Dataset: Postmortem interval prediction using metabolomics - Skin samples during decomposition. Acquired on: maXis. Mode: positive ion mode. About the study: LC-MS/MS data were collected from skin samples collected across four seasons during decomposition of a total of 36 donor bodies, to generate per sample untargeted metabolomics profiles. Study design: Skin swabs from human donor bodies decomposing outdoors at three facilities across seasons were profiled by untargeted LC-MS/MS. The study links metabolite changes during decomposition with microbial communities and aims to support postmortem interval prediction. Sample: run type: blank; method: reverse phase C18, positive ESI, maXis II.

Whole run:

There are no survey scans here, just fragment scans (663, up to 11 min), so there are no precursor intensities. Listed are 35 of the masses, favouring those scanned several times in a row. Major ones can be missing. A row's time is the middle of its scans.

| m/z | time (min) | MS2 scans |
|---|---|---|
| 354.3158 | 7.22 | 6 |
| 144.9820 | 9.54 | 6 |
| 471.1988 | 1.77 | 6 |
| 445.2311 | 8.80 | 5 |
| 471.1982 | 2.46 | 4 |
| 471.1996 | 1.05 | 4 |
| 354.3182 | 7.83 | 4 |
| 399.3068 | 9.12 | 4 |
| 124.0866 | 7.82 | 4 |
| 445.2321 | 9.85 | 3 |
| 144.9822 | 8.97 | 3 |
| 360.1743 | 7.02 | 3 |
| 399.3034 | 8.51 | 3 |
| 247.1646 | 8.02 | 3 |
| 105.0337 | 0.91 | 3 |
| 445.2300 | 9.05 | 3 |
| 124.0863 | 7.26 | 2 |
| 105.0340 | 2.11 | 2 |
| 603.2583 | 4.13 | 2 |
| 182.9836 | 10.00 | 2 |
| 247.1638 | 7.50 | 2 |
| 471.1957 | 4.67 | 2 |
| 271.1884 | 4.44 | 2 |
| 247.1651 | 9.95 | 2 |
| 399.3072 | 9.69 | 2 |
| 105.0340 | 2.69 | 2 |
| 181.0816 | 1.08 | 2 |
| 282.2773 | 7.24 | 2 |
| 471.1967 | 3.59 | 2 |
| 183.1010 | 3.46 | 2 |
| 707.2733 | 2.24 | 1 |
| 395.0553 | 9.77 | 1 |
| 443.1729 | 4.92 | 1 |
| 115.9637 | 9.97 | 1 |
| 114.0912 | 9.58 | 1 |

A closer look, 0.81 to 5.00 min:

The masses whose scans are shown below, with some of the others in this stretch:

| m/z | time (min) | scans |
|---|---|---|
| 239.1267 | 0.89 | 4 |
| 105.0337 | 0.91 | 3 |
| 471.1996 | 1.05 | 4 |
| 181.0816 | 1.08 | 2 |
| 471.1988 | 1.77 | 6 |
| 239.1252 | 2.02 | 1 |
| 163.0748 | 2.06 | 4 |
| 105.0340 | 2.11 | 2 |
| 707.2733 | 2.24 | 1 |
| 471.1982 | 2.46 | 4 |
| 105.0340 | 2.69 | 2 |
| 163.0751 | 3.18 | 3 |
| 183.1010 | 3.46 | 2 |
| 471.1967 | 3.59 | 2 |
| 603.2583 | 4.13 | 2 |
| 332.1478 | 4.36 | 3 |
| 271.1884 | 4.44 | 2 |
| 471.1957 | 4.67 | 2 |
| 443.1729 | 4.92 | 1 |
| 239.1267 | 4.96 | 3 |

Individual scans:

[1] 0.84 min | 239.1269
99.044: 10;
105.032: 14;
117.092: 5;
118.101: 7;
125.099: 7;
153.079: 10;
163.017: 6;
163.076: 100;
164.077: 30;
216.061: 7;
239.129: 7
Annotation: C13H19O4+; most likely C13H18O4 as [M+H]+. No structure assigned. Class: Benzene and substituted derivatives.
Peaks: 239.129: precursor; 163.076: C10H11O2+ (C3H8O2 lost); 117.092: C6H13O2+; 105.032: C7H5O+; 99.044: C5H7O2+

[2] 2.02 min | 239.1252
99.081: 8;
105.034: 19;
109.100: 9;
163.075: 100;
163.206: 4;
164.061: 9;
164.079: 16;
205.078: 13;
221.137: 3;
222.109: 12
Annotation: C13H19O4+; most likely C13H18O4 as [M+H]+. No structure assigned. Class: Benzene and substituted derivatives.
Peaks: 163.075: C10H11O2+ (C3H8O2 lost); 109.100: C8H13+; 105.034: C7H5O+; 99.081: C6H11O+

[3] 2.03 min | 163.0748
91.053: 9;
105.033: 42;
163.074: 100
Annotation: Composition C10H11O2+; not identified further. Possibly formed in the source.
Peaks: 163.074: precursor; 105.033: C7H5O+ (C3H6O lost); 91.053: C7H7+ (C3H4O2 lost)

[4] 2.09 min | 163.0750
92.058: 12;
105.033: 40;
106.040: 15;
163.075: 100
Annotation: Composition C10H11O2+; not identified further. Possibly formed in the source.
Peaks: 163.075: precursor; 105.033: C7H5O+ (C3H6O lost)

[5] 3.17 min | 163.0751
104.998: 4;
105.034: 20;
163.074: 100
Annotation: Composition C10H11O2+; not identified further.
Peaks: 163.074: precursor; 105.034: C7H5O+ (C3H6O lost)
Ranked candidates: Benzoylacetone, CC(=O)CC(=O)c1ccccc1 as [M+H]+ 16%; Allyl benzoate, C=CCOC(=O)c1ccccc1 as [M+H]+ 16%; 3-hydroxypropyl benzoate, O=C(OCCCO)c1ccccc1 as [M+H-H2O]+ 5%; none of these 63%

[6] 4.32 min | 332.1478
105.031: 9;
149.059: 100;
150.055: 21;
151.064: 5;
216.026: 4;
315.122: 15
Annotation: Composition C18H22NO5+; not identified further. Class: Benzene and substituted derivatives.
Peaks: 315.122: C18H19O5+ (NH3 lost); 150.055: C8H8NO2+; 149.059: C9H9O2+

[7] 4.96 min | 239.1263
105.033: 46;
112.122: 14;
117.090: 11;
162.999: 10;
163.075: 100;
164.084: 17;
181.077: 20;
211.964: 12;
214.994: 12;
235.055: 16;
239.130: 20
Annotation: C13H19O4+; most likely C13H18O4 as [M+H]+. No structure assigned. Class: Benzene and substituted derivatives.
Peaks: 239.130: precursor; 163.075: C10H11O2+ (C3H8O2 lost); 117.090: C6H13O2+; 105.033: C7H5O+

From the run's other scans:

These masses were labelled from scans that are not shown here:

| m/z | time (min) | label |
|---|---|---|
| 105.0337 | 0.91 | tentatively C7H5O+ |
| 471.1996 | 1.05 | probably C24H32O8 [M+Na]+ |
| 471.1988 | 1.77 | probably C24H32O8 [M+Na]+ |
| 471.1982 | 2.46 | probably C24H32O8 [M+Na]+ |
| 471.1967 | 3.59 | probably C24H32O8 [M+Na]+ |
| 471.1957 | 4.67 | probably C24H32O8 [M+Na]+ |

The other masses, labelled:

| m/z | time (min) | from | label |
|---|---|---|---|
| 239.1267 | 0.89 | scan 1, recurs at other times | probably C13H18O4 [M+H]+ (perhaps background, or a peak's tail) |
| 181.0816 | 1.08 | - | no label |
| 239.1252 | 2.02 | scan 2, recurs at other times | probably C13H18O4 [M+H]+ (perhaps background, or a peak's tail) |
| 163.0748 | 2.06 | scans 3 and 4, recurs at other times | C10H11O2+ (perhaps background, or a peak's tail) |
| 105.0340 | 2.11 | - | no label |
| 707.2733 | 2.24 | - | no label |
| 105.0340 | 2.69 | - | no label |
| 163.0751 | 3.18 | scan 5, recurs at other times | C10H11O2+ (perhaps background, or a peak's tail) |
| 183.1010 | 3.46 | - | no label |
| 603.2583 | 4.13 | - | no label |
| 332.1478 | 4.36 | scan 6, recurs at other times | C18H22NO5+ (perhaps background, or a peak's tail) |
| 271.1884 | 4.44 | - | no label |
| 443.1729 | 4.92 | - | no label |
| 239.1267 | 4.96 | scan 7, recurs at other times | probably C13H18O4 [M+H]+ (perhaps background, or a peak's tail) |